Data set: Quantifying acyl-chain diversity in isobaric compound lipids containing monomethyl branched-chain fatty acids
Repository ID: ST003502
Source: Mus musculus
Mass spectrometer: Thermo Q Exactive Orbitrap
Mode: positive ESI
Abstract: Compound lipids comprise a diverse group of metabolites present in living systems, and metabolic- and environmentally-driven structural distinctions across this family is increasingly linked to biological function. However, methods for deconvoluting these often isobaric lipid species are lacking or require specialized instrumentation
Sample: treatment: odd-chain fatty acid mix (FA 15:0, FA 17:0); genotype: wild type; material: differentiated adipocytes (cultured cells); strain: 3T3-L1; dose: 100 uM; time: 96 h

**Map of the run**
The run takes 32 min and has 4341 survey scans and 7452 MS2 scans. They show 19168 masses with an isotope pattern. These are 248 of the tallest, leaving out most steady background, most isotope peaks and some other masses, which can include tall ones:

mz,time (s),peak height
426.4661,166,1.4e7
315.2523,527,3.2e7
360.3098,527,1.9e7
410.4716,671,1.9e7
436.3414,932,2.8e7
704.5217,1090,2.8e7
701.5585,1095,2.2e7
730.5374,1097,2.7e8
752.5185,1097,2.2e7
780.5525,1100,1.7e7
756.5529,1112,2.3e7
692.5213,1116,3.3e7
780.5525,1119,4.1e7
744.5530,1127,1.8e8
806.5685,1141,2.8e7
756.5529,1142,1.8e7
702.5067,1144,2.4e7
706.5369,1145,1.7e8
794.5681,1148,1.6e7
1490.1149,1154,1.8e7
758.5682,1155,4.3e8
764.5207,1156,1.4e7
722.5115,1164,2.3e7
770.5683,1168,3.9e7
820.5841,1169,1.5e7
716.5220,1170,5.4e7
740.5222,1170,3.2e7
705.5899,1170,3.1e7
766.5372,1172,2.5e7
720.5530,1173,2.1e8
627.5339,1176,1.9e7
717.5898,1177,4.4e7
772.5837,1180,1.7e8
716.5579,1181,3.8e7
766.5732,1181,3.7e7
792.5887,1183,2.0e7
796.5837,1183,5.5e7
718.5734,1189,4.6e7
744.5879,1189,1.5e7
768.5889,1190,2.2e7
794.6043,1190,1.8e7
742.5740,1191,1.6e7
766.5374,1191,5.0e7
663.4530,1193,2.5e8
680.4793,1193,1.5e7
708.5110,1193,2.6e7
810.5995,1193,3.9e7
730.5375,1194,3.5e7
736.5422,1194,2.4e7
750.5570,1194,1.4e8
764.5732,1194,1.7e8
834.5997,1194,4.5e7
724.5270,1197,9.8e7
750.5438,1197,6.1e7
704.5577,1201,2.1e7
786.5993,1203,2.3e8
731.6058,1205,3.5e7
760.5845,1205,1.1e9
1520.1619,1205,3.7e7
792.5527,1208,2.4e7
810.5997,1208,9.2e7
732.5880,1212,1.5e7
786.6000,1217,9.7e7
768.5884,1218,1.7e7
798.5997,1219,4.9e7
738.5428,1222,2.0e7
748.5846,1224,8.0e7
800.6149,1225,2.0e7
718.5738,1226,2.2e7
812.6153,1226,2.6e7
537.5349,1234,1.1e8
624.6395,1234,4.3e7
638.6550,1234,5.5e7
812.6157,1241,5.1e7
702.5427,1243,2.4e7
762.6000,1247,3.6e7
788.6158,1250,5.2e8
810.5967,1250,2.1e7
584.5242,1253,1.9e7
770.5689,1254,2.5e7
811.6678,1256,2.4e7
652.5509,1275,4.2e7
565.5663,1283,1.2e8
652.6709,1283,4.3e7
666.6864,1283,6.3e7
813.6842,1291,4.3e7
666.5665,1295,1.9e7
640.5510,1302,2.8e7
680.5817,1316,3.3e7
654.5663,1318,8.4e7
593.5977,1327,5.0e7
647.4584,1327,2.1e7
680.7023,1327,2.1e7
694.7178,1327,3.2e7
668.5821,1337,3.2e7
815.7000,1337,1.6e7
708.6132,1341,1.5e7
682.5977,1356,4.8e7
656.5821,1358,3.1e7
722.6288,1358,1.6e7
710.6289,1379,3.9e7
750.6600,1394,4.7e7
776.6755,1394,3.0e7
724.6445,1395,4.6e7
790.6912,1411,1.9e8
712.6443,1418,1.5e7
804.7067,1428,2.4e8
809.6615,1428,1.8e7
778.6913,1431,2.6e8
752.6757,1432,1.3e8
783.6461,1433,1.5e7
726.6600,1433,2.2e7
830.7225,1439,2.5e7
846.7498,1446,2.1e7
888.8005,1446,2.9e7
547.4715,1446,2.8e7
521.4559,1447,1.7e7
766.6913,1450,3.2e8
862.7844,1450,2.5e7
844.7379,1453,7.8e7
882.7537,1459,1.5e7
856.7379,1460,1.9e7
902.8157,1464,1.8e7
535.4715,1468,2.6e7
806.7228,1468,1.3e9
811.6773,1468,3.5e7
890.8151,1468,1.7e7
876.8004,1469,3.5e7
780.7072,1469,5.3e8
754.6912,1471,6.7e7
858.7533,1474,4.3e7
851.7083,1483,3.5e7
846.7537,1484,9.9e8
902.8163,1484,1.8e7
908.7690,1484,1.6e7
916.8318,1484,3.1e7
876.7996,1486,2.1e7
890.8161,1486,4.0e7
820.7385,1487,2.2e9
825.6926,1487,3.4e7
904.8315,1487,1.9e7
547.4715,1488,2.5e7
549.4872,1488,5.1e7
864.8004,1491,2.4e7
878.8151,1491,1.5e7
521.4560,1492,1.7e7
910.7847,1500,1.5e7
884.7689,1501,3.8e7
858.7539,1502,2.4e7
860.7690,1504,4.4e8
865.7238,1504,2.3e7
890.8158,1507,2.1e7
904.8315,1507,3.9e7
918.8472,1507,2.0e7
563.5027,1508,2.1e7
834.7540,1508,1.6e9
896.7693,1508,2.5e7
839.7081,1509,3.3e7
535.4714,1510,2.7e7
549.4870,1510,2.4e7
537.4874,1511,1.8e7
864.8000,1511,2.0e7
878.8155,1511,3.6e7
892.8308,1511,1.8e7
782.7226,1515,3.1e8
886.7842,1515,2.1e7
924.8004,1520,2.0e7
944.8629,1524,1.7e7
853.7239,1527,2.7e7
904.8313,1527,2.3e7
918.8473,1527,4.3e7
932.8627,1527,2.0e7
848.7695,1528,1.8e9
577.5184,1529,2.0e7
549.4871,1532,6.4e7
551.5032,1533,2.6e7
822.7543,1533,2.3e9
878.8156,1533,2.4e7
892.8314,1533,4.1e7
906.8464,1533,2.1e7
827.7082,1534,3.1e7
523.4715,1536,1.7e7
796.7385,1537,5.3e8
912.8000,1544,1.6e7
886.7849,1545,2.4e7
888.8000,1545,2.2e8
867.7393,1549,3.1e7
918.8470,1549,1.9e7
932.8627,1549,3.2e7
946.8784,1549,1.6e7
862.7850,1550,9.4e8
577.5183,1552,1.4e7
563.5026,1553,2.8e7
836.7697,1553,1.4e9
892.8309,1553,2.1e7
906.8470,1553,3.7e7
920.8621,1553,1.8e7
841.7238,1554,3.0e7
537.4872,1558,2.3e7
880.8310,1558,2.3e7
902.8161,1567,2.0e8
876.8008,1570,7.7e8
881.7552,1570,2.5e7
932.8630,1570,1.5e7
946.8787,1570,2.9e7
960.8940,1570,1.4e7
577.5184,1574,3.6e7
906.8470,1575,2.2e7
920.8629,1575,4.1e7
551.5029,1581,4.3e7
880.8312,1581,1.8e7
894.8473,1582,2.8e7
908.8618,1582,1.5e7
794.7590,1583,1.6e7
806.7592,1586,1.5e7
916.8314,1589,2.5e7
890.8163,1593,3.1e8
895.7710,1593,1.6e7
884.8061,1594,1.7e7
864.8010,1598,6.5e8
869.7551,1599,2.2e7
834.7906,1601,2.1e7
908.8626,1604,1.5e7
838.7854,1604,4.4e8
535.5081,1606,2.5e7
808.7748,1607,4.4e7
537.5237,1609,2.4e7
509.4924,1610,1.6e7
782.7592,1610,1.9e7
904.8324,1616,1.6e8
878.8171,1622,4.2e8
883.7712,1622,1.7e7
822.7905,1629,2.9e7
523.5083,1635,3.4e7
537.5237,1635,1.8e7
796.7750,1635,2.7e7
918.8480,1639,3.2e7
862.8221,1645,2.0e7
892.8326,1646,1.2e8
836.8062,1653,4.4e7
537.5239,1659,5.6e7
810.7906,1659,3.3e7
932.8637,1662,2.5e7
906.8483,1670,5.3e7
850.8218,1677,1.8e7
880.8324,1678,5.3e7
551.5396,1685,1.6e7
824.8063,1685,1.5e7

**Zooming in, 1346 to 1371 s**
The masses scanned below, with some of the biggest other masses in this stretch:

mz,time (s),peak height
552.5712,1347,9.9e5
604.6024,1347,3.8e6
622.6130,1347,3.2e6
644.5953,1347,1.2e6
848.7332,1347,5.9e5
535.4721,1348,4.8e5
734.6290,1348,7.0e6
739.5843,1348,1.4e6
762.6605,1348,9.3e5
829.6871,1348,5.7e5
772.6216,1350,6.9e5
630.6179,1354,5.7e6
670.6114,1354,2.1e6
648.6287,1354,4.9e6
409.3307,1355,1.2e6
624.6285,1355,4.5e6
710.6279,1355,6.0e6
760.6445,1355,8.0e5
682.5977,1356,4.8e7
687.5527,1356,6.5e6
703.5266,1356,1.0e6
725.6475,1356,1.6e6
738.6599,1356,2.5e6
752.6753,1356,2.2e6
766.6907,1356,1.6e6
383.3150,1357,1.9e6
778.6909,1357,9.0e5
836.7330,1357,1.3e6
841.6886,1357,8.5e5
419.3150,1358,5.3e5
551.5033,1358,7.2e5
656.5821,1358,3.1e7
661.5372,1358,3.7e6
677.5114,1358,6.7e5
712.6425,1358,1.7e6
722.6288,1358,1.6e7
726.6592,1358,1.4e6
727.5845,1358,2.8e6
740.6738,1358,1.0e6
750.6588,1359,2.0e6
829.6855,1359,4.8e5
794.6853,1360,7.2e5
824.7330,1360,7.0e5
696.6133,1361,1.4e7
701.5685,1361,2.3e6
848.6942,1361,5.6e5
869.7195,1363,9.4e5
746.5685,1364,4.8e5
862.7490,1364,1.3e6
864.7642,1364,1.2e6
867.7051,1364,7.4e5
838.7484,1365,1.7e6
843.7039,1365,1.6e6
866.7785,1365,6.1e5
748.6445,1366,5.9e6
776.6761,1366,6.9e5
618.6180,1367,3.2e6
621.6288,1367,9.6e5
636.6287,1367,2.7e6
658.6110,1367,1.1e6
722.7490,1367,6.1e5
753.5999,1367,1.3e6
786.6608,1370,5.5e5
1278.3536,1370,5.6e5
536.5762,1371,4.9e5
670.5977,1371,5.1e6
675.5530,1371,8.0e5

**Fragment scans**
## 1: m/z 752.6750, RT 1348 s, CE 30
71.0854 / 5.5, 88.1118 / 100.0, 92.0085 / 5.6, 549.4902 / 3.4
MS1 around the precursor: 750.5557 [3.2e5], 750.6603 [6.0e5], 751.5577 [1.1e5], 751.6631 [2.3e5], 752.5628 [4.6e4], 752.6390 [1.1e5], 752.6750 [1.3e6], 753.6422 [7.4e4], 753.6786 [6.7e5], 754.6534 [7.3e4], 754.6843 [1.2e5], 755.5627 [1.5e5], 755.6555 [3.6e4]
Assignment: Best ion formula, uncertain: C46H90NO6+.
Peak assignments: 71.0854 C5H11+

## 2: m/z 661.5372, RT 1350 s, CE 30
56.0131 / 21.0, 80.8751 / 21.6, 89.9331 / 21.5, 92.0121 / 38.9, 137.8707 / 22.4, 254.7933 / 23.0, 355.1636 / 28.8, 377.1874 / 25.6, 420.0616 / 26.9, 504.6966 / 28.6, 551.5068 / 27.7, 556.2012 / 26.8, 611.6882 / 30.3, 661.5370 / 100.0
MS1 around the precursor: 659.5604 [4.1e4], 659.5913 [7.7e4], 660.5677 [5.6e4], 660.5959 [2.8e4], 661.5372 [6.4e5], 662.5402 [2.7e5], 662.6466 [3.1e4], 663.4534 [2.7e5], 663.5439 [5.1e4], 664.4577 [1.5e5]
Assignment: The ion is C39H74NaO6+. A better scan would help confirm this. Some main peaks are unassigned, so the spectrum may be mixed.

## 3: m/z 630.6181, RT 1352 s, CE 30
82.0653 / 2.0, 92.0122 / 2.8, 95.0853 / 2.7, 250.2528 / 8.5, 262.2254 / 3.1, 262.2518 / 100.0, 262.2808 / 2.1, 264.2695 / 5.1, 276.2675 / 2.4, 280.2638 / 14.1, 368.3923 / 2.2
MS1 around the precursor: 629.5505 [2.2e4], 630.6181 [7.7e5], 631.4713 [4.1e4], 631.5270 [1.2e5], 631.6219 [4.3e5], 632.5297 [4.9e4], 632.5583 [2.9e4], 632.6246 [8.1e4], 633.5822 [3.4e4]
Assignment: A weak lead: Cer 42:2;O2, C42H81NO3, [M+H-H2O]+.
Peak assignments: 280.2638 C18H34NO+; 262.2518 C18H32N+; 250.2528 C17H32N+

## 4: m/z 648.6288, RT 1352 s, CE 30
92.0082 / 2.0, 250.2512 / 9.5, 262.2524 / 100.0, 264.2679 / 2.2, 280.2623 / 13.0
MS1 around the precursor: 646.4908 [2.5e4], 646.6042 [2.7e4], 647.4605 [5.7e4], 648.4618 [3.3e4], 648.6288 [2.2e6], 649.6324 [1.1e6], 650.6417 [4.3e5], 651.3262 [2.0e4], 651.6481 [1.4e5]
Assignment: A weak lead: Cer 42:2;O2, C42H81NO3, [M+H]+.
Peak assignments: 280.2623 C18H34NO+; 262.2524 C18H32N+

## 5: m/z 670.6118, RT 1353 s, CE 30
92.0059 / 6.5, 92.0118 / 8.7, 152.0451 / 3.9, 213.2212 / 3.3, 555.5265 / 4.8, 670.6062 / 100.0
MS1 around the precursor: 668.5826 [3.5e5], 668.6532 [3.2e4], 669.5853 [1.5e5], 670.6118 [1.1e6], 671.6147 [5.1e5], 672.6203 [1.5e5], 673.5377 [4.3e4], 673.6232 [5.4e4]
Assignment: Elutes with scan 4, and the two masses fit one molecule, C42H81NO3, as [M+H]+ there and [M+Na]+ here. So this ion is probably C42H81NNaO3+.

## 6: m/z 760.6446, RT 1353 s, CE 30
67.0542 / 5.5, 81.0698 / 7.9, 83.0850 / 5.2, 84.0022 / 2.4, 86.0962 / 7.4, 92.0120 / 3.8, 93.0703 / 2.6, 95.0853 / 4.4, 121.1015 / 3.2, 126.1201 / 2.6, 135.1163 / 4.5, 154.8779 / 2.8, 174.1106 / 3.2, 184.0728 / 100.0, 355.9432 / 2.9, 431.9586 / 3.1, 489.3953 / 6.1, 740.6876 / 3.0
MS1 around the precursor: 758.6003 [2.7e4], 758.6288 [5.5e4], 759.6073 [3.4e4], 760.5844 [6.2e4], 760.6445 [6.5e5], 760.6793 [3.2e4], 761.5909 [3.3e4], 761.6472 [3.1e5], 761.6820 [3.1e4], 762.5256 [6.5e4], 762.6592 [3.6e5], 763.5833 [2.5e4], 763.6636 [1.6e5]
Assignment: Small ions: 86.0962 C5H12N+, 83.0850 C6H11+, 81.0698 C6H9+, 67.0542 C5H7+.

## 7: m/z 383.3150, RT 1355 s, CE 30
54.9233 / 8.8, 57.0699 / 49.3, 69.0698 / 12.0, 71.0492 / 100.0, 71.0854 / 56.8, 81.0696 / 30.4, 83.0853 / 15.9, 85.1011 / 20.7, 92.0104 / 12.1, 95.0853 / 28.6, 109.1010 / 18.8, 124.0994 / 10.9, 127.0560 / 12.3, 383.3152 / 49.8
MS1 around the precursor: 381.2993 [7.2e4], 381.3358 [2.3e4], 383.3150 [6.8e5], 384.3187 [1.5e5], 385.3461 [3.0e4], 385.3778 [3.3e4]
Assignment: The ion is C23H43O4+. Class: Glycerolipids. May be an in-source fragment.
Peak assignments: 383.3152 precursor; 109.1010 C8H13+; 95.0853 C7H11+; 85.1011 C6H13+; 83.0853 C6H11+; 81.0696 C6H9+; 71.0854 C5H11+; 71.0492 C4H7O+; 69.0698 C5H9+; 57.0699 C4H9+

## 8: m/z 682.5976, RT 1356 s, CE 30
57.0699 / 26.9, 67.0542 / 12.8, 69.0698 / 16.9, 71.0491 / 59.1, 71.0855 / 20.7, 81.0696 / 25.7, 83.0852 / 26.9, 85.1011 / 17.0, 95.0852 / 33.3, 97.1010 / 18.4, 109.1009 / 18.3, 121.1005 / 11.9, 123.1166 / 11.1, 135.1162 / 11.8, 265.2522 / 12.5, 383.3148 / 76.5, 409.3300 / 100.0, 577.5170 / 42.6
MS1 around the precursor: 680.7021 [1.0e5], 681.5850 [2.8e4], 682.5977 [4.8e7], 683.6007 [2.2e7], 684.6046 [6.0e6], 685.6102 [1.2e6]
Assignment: Likely formula C41H76O6 ([M+NH4]+, ion C41H80NO6+). Class: Glycerolipids.
Peak assignments: 577.5170 C37H69O4+; 409.3300 C25H45O4+; 383.3148 C23H43O4+; 265.2522 C18H33O+; 135.1162 C10H15+; 123.1166 C9H15+; 121.1005 C9H13+; 109.1009 C8H13+; 97.1010 C7H13+; 95.0852 C7H11+; 85.1011 C6H13+; 83.0852 C6H11+; 81.0696 C6H9+; 71.0855 C5H11+; 71.0491 C4H7O+; 69.0698 C5H9+; 67.0542 C5H7+; 57.0699 C4H9+

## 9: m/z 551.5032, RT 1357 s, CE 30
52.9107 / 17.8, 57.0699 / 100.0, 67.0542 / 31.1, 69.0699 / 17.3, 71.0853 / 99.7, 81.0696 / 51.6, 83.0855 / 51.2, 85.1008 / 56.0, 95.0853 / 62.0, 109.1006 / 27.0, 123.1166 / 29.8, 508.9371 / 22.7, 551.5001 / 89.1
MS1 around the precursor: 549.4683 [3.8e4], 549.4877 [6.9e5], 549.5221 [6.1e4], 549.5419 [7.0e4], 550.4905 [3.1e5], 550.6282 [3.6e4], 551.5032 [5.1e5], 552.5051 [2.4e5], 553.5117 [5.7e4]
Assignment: The ion is C35H67O4+. Class: Glycerolipids.
Peak assignments: 551.5001 precursor; 123.1166 C9H15+; 109.1006 C8H13+; 95.0853 C7H11+; 85.1008 C6H13+; 83.0855 C6H11+; 81.0696 C6H9+; 71.0853 C5H11+; 69.0699 C5H9+; 67.0542 C5H7+; 57.0699 C4H9+

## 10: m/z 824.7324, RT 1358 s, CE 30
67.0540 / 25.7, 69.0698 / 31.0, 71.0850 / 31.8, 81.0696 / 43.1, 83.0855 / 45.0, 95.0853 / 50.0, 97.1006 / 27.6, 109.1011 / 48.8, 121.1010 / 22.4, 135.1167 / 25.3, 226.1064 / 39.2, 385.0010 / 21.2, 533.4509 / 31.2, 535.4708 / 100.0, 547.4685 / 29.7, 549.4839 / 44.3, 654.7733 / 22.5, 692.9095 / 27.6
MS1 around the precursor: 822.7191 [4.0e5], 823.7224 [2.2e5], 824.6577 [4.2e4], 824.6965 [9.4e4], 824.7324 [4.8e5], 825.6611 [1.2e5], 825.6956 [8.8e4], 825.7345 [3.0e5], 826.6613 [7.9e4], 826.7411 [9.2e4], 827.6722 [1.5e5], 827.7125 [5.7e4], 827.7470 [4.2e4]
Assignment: Best ion formula, uncertain: C50H98NO7+.
Peak assignments: 535.4708 C34H63O4+; 226.1064 C11H16NO4+; 135.1167 C10H15+; 121.1010 C9H13+; 109.1011 C8H13+; 97.1006 C7H13+; 95.0853 C7H11+; 83.0855 C6H11+; 81.0696 C6H9+; 71.0850 C5H11+; 69.0698 C5H9+; 67.0540 C5H7+

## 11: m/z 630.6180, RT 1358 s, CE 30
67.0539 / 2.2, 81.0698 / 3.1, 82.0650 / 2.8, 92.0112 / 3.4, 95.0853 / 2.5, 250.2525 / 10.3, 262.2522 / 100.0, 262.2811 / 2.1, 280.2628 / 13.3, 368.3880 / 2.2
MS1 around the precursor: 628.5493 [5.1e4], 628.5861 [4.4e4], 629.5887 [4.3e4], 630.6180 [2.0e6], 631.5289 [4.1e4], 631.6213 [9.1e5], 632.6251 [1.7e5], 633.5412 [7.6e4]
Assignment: The ion is C42H80NO2+.
Peak assignments: 280.2628 C18H34NO+; 262.2522 C18H32N+; 250.2525 C17H32N+

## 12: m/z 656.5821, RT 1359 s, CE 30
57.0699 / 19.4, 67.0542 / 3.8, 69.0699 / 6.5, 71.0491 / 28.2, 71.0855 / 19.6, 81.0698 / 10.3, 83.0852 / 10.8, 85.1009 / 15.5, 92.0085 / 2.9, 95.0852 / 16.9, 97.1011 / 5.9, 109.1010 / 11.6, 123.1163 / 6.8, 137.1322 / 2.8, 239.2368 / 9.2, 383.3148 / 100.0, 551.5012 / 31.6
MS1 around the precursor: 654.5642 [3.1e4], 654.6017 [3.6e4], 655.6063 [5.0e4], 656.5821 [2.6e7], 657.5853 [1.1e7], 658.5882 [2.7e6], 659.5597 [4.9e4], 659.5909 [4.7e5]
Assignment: Comes out with scan 2, and the two masses fit one molecule, C39H74O6, as [M+Na]+ there and [M+NH4]+ here. The ion is then C39H78NO6+.
Peak assignments: 551.5012 C35H67O4+; 383.3148 C23H43O4+; 239.2368 C16H31O+; 123.1163 C9H15+; 109.1010 C8H13+; 97.1011 C7H13+; 95.0852 C7H11+; 85.1009 C6H13+; 83.0852 C6H11+; 81.0698 C6H9+; 71.0855 C5H11+; 71.0491 C4H7O+; 69.0699 C5H9+; 57.0699 C4H9+

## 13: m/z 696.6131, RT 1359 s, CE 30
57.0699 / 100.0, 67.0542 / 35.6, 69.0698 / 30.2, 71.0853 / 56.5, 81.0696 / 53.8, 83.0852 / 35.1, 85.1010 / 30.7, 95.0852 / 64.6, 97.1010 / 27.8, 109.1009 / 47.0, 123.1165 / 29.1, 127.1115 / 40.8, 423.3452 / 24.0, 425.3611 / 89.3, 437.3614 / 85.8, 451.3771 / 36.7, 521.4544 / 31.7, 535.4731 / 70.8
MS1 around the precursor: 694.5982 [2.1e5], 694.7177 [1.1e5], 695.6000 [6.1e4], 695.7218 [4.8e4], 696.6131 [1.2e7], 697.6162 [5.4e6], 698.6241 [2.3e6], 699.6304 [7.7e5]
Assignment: Lipid: TG 39:1 (C42H78O6, [M+NH4]+).
Peak assignments: 521.4544 C33H61O4+; 451.3771 C28H51O4+; 437.3614 C27H49O4+; 425.3611 C26H49O4+; 423.3452 C26H47O4+; 127.1115 C8H15O+; 123.1165 C9H15+; 109.1009 C8H13+; 97.1010 C7H13+; 95.0852 C7H11+; 85.1010 C6H13+; 83.0852 C6H11+; 81.0696 C6H9+; 71.0853 C5H11+; 69.0698 C5H9+; 67.0542 C5H7+; 57.0699 C4H9+

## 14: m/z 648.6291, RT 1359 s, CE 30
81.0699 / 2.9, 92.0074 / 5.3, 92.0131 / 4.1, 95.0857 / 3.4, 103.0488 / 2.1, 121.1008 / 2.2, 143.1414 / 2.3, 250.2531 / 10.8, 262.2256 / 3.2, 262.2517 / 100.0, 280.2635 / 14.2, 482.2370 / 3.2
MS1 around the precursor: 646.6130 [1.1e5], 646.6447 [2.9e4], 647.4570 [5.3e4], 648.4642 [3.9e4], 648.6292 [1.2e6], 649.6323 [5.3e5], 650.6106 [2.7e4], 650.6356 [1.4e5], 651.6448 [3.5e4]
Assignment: The ion is C42H82NO3+.
Peak assignments: 280.2635 C18H34NO+; 262.2517 C18H32N+; 250.2531 C17H32N+

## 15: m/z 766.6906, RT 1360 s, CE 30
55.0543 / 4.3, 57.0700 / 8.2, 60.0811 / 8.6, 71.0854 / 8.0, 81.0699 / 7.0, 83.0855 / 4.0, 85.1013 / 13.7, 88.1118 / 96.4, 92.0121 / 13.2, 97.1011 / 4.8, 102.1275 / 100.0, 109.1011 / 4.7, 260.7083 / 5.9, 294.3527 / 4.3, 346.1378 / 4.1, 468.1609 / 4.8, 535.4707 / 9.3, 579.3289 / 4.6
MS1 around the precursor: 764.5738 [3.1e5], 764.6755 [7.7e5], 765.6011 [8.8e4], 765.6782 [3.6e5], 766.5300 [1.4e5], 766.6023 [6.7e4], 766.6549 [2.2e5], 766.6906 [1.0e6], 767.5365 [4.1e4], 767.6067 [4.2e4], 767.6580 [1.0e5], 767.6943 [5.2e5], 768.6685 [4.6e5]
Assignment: Small ions: 102.1275 C6H16N+, 88.1118 C5H14N+, 85.1013 C6H13+, 81.0699 C6H9+, 71.0854 C5H11+, 60.0811 C3H10N+, 57.0700 C4H9+.

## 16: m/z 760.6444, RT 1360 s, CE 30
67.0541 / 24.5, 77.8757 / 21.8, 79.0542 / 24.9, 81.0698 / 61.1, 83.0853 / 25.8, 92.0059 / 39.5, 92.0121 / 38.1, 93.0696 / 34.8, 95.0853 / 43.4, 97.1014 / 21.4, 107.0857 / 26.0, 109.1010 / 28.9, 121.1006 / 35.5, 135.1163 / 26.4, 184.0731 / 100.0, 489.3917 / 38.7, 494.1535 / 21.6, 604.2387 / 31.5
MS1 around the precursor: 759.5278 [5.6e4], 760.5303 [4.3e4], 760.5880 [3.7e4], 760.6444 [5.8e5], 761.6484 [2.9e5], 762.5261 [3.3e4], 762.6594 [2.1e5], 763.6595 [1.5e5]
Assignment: Small ions: 135.1163 C10H15+, 121.1006 C9H13+, 109.1010 C8H13+, 107.0857 C8H11+, 97.1014 C7H13+, 95.0853 C7H11+, 93.0696 C7H9+, 83.0853 C6H11+, 81.0698 C6H9+, 79.0542 C6H7+, 67.0541 C5H7+.

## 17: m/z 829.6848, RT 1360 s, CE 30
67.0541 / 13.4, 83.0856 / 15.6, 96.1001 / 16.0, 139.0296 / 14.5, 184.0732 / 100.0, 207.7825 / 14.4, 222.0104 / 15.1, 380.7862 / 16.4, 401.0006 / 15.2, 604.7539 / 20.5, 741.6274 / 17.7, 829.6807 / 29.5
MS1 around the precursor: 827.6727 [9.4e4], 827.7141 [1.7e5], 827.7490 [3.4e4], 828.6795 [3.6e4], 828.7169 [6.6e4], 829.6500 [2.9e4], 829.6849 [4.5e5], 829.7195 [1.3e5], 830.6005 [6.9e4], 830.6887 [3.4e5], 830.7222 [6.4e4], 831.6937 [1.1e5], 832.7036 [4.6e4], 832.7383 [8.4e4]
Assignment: Small ions: 83.0856 C6H11+, 67.0541 C5H7+.

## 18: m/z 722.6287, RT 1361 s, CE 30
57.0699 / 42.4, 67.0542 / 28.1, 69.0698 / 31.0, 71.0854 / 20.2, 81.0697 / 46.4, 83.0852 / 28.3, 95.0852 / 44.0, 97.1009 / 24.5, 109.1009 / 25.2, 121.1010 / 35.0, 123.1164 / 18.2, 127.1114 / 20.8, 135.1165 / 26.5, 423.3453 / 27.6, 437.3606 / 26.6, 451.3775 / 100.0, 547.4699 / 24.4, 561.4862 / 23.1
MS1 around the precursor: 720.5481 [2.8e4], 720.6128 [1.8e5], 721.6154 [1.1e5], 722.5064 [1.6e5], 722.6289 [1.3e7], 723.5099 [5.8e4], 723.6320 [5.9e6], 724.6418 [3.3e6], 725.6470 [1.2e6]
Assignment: triacylglycerol; TG 41:2; C44H80O6; [M+NH4]+.
Peak assignments: 561.4862 C36H65O4+; 547.4699 C35H63O4+; 451.3775 C28H51O4+; 437.3606 C27H49O4+; 423.3453 C26H47O4+; 135.1165 C10H15+; 127.1114 C8H15O+; 123.1164 C9H15+; 121.1010 C9H13+; 109.1009 C8H13+; 97.1009 C7H13+; 95.0852 C7H11+; 83.0852 C6H11+; 81.0697 C6H9+; 71.0854 C5H11+; 69.0698 C5H9+; 67.0542 C5H7+; 57.0699 C4H9+

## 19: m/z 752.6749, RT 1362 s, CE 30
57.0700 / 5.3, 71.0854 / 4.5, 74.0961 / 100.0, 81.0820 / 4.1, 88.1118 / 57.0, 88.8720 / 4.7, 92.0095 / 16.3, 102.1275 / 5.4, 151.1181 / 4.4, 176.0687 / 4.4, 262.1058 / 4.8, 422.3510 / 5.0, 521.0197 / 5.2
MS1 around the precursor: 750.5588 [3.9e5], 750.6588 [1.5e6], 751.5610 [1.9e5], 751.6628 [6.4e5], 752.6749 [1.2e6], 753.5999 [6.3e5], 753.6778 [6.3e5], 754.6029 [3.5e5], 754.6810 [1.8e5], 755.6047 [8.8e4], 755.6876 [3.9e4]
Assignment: Best ion formula, uncertain: C46H90NO6+.
Peak assignments: 71.0854 C5H11+; 57.0700 C4H9+

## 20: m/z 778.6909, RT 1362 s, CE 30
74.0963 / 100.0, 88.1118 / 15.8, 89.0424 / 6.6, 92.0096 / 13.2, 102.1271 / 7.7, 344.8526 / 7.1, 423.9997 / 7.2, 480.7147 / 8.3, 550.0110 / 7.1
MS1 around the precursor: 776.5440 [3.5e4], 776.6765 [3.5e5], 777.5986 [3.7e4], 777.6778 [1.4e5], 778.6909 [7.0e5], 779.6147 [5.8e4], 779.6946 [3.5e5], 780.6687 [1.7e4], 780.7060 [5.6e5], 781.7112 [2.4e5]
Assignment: Best ion formula, uncertain: C48H92NO6+.

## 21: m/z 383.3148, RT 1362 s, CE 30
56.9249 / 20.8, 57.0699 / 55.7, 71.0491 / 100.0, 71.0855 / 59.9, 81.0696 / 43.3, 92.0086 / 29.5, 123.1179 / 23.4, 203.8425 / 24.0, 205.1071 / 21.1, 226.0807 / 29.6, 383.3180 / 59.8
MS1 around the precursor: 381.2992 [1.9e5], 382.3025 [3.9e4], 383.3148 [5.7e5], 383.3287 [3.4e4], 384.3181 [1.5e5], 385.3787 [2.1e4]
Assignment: Elutes with scan 8, which has this ion among its fragments, so it may be a piece formed before the scan. Without that clue: Ranked ion formulas (unconfirmed): C23H43O4+, score 0.58. Top candidate: [M+H]+ of C23H42O4. Assuming C23H43O4+: fragment formulas: 81.0696 C6H9+, 71.0855 C5H11+, 71.0491 C4H7O+, 57.0699 C4H9+.

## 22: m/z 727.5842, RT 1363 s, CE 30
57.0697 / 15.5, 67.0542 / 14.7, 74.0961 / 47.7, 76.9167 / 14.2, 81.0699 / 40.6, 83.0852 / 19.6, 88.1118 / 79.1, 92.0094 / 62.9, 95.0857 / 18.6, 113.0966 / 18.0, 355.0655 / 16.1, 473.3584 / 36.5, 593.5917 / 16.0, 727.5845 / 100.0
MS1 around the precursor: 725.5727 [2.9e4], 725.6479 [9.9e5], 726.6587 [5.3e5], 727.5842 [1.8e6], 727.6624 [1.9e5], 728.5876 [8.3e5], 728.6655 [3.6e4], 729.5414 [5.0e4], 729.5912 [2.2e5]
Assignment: Appears at about the same time as scan 18, and the two masses fit one molecule, C44H80O6, as [M+NH4]+ there and [M+Na]+ here. So this ion is probably C44H80NaO6+.
Peak assignments: 727.5845 precursor; 473.3584 C28H50NaO4+; 113.0966 C7H13O+; 95.0857 C7H11+; 83.0852 C6H11+; 81.0699 C6H9+; 67.0542 C5H7+; 57.0697 C4H9+

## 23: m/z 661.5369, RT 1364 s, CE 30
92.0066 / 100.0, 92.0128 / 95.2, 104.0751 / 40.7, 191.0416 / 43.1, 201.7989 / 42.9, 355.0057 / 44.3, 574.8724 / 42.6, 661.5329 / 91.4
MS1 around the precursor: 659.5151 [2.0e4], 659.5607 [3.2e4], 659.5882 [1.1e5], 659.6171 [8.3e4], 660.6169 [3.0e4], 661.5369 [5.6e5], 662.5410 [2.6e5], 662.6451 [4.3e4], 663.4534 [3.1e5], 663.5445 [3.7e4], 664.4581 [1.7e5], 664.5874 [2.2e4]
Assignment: Appears at about the same time as scan 12, and the two masses fit one molecule, C39H74O6, as [M+NH4]+ there and [M+Na]+ here. That would make the ion C39H74NaO6+.

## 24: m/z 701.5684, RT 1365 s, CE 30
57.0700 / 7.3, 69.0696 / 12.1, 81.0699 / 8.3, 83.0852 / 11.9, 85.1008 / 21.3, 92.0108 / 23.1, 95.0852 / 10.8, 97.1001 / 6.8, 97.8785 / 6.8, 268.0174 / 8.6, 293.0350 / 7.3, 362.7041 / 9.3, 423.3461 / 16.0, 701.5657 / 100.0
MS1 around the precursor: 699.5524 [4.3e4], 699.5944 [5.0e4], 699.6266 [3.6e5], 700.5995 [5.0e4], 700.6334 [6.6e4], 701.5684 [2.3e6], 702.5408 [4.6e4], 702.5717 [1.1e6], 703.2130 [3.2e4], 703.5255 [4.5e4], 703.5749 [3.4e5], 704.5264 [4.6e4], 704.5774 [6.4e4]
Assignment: Elutes with scan 13, and the two masses fit one molecule, C42H78O6, as [M+NH4]+ there and [M+Na]+ here. So this ion is probably C42H78NaO6+.
Peak assignments: 701.5657 precursor; 423.3461 C26H47O4+; 97.1001 C7H13+; 95.0852 C7H11+; 85.1008 C6H13+; 83.0852 C6H11+; 81.0699 C6H9+; 69.0696 C5H9+; 57.0700 C4H9+

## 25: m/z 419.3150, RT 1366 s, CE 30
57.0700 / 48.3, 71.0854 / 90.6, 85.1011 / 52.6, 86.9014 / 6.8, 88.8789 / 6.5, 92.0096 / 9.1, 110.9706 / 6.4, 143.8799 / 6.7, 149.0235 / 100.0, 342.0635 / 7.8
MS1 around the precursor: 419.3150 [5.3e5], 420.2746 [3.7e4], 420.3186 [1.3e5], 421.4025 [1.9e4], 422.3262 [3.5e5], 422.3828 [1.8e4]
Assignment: The ion is C26H43O4+. Class: Benzene and substituted derivatives.
Peak assignments: 149.0235 C8H5O3+; 85.1011 C6H13+; 71.0854 C5H11+; 57.0700 C4H9+

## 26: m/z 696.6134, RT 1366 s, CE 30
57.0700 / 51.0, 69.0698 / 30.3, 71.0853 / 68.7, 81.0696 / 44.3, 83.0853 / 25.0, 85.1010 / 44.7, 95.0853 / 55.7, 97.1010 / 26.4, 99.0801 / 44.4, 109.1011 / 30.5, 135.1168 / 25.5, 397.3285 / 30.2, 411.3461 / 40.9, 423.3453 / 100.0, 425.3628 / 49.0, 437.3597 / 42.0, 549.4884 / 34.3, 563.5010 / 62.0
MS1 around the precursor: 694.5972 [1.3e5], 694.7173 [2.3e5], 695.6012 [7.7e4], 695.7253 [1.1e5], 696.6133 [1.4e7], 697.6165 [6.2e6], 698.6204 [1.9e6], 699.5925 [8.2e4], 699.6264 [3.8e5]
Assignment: [M+NH4]+ of TG 39:1, C42H78O6 (rule-based lipid annotation).
Peak assignments: 563.5010 C36H67O4+; 549.4884 C35H65O4+; 425.3628 C26H49O4+; 423.3453 C26H47O4+; 411.3461 C25H47O4+; 135.1168 C10H15+; 109.1011 C8H13+; 99.0801 C6H11O+; 97.1010 C7H13+; 95.0853 C7H11+; 85.1010 C6H13+; 83.0853 C6H11+; 81.0696 C6H9+; 71.0853 C5H11+; 69.0698 C5H9+; 57.0700 C4H9+

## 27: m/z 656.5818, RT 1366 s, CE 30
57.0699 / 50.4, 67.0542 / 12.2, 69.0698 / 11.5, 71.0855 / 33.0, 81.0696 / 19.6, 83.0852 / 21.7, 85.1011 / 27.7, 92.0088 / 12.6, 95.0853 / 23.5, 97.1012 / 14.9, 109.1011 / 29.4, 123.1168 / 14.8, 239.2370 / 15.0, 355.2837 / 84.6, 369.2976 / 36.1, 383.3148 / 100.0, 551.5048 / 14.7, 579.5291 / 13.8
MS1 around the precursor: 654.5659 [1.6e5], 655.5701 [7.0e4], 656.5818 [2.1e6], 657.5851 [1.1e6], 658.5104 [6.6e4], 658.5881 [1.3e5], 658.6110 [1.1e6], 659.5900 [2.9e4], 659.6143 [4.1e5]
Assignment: This mass peaks at the same time as that of scan 2, and the two masses fit one molecule, C39H74O6, as [M+Na]+ there and [M+NH4]+ here. The ion is then C39H78NO6+.
Peak assignments: 551.5048 C38H65NO+•; 383.3148 C23H43O4+; 355.2837 C21H39O4+; 239.2370 C16H31O+; 123.1168 C9H15+; 109.1011 C8H13+; 97.1012 C7H13+; 95.0853 C7H11+; 85.1011 C6H13+; 83.0852 C6H11+; 81.0696 C6H9+; 71.0855 C5H11+; 69.0698 C5H9+; 67.0542 C5H7+; 57.0699 C4H9+

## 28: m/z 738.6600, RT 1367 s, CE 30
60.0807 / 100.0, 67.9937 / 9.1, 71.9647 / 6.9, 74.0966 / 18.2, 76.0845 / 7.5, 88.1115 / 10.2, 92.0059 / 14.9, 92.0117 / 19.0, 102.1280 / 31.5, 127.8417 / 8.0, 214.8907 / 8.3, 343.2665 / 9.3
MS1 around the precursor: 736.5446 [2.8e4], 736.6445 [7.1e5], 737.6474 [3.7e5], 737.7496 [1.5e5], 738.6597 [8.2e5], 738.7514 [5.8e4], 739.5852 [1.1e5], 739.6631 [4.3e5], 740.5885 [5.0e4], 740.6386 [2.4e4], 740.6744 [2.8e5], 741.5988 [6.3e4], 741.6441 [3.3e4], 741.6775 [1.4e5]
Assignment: Best ion formula, uncertain: C45H88NO6+. A better scan would help confirm this.

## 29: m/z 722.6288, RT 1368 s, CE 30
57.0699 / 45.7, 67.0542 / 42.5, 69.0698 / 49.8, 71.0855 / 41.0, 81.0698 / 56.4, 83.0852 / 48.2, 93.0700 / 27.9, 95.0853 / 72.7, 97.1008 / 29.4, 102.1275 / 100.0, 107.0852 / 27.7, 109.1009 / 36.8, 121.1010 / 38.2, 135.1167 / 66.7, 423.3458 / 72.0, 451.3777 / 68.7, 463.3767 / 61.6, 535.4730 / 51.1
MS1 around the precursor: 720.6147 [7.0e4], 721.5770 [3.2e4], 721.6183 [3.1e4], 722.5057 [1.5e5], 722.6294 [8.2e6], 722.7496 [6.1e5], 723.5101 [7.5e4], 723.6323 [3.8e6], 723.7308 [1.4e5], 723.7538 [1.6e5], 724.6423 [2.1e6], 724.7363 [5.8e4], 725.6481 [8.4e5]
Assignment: The ion is C44H84NO6+. Class: Glycerolipids.
Peak assignments: 463.3767 C29H51O4+; 451.3777 C28H51O4+; 423.3458 C26H47O4+; 135.1167 C10H15+; 121.1010 C9H13+; 109.1009 C8H13+; 107.0852 C8H11+; 97.1008 C7H13+; 95.0853 C7H11+; 93.0700 C7H9+; 83.0852 C6H11+; 81.0698 C6H9+; 71.0855 C5H11+; 69.0698 C5H9+; 67.0542 C5H7+; 57.0699 C4H9+

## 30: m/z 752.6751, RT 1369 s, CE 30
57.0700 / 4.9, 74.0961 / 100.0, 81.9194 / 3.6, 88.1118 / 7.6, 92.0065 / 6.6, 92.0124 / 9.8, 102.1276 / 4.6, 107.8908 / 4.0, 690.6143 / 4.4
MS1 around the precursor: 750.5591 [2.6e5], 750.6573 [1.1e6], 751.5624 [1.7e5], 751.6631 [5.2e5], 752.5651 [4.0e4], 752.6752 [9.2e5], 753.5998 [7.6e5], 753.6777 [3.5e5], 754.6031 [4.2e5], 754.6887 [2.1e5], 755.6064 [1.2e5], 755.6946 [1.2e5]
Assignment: Best ion formula, uncertain: C46H90NO6+.
Peak assignments: 57.0700 C4H9+

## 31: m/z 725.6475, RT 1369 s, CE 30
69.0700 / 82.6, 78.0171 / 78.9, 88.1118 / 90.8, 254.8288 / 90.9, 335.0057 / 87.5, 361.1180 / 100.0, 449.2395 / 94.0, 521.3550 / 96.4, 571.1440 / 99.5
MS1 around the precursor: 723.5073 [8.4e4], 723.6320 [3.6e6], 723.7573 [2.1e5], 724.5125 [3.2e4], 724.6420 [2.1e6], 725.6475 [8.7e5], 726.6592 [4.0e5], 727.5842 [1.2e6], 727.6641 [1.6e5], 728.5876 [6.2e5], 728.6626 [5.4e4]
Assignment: Best ion formula, uncertain: C44H86NO6+. The selected precursor is its M+1 isotope peak.

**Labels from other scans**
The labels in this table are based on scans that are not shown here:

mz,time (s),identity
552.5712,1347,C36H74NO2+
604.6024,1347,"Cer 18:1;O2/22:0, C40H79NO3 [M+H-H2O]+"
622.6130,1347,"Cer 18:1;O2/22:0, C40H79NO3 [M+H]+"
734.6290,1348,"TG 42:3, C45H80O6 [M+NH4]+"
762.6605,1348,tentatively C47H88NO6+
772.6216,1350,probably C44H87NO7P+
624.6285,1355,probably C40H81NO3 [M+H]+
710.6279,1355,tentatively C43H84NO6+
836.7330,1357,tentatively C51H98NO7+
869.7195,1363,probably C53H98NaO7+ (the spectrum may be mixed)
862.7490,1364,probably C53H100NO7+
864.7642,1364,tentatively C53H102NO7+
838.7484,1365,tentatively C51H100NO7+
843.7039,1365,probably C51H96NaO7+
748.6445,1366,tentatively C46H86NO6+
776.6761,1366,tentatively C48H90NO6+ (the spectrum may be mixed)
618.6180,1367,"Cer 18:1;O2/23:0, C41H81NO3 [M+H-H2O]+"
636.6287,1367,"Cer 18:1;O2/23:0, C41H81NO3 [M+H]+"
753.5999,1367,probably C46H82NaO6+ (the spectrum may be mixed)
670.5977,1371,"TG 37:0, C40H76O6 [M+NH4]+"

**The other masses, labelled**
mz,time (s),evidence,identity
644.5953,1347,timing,probably [M+Na]+ of the molecule that gives 622.6130 (Cer 18:1;O2/22:0)
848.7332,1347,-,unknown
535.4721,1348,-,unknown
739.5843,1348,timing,probably [M+Na]+ of the molecule that gives 734.6290 (TG 42:3)
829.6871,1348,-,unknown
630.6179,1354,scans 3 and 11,"tentatively Cer 42:2;O2, C42H81NO3 [M+H-H2O]+"
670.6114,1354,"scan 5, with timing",probably [M+Na]+ of the molecule that gives 648.6287 (tentatively Cer 42:2;O2)
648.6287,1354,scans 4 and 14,"tentatively Cer 42:2;O2, C42H81NO3 [M+H]+"
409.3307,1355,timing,probably an in-source fragment of the molecule that gives 682.5977 (C41H76O6)
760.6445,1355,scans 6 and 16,unknown
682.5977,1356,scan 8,probably C41H76O6 [M+NH4]+
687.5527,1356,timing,probably [M+Na]+ of the molecule that gives 682.5977 (C41H76O6)
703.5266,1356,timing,probably [M+K]+ of the molecule that gives 682.5977 (C41H76O6)
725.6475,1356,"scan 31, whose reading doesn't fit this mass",unknown
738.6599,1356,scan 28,tentatively C45H88NO6+
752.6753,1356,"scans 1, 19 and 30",tentatively C46H90NO6+
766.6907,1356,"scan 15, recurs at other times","unknown (perhaps background, or a peak's tail)"
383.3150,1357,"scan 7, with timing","C23H43O4+, probably an in-source fragment of the molecule that gives 682.5977 (C41H76O6)"
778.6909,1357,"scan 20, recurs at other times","tentatively C48H92NO6+ (perhaps background, or a peak's tail)"
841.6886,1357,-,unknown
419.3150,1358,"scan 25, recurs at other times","C26H43O4+ (perhaps background, or a peak's tail)"
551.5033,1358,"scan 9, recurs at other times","C35H67O4+ (perhaps background, or a peak's tail)"
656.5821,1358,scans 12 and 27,probably C39H74O6 [M+NH4]+
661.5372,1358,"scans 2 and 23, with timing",probably [M+Na]+ of the molecule that gives 656.5821 (C39H74O6)
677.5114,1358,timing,probably [M+K]+ of the molecule that gives 656.5821 (C39H74O6)
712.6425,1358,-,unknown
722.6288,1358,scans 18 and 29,"TG 41:2, C44H80O6 [M+NH4]+"
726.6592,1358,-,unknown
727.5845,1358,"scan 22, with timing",probably [M+Na]+ of the molecule that gives 722.6288 (TG 41:2)
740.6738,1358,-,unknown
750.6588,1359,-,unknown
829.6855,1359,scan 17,unknown
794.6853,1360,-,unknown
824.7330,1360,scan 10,tentatively C50H98NO7+
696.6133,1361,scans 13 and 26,"TG 39:1, C42H78O6 [M+NH4]+"
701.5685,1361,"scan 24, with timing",probably [M+Na]+ of the molecule that gives 696.6133 (TG 39:1)
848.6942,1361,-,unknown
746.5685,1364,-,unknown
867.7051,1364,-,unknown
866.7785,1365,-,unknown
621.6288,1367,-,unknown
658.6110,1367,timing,probably [M+Na]+ of the molecule that gives 636.6287 (Cer 18:1;O2/23:0)
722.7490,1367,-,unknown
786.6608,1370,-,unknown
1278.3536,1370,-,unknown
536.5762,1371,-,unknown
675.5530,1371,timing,probably [M+Na]+ of the molecule that gives 670.5977 (TG 37:0)

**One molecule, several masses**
- At 1347 s, 2 masses probably come from one molecule, Cer 18:1;O2/22:0 (C40H79NO3): 622.6130 [M+H]+ and 644.5953 [M+Na]+.
- At 1348 s, 2 masses probably come from one molecule, TG 42:3 (C45H80O6): 734.6290 [M+NH4]+ and 739.5843 [M+Na]+.
- At 1354 s, 2 masses probably come from one molecule, tentatively Cer 42:2;O2 (C42H81NO3): 648.6287 [M+H]+ and 670.6114 [M+Na]+.
- At 1356 s, 5 masses probably come from one molecule, C41H76O6: 682.5977 [M+NH4]+, 687.5527 [M+Na]+, 703.5266 [M+K]+, 383.3150 fragment and 409.3307 fragment.
- At 1358 s, 2 masses probably come from one molecule, TG 41:2 (C44H80O6): 722.6288 [M+NH4]+ and 727.5845 [M+Na]+.
- At 1358 s, 3 masses probably come from one molecule, C39H74O6: 656.5821 [M+NH4]+, 661.5372 [M+Na]+ and 677.5114 [M+K]+.
- At 1361 s, 2 masses probably come from one molecule, TG 39:1 (C42H78O6): 696.6133 [M+NH4]+ and 701.5685 [M+Na]+.
- At 1367 s, 2 masses probably come from one molecule, Cer 18:1;O2/23:0 (C41H81NO3): 636.6287 [M+H]+ and 658.6110 [M+Na]+.
- At 1371 s, 2 masses probably come from one molecule, TG 37:0 (C40H76O6): 670.5977 [M+NH4]+ and 675.5530 [M+Na]+.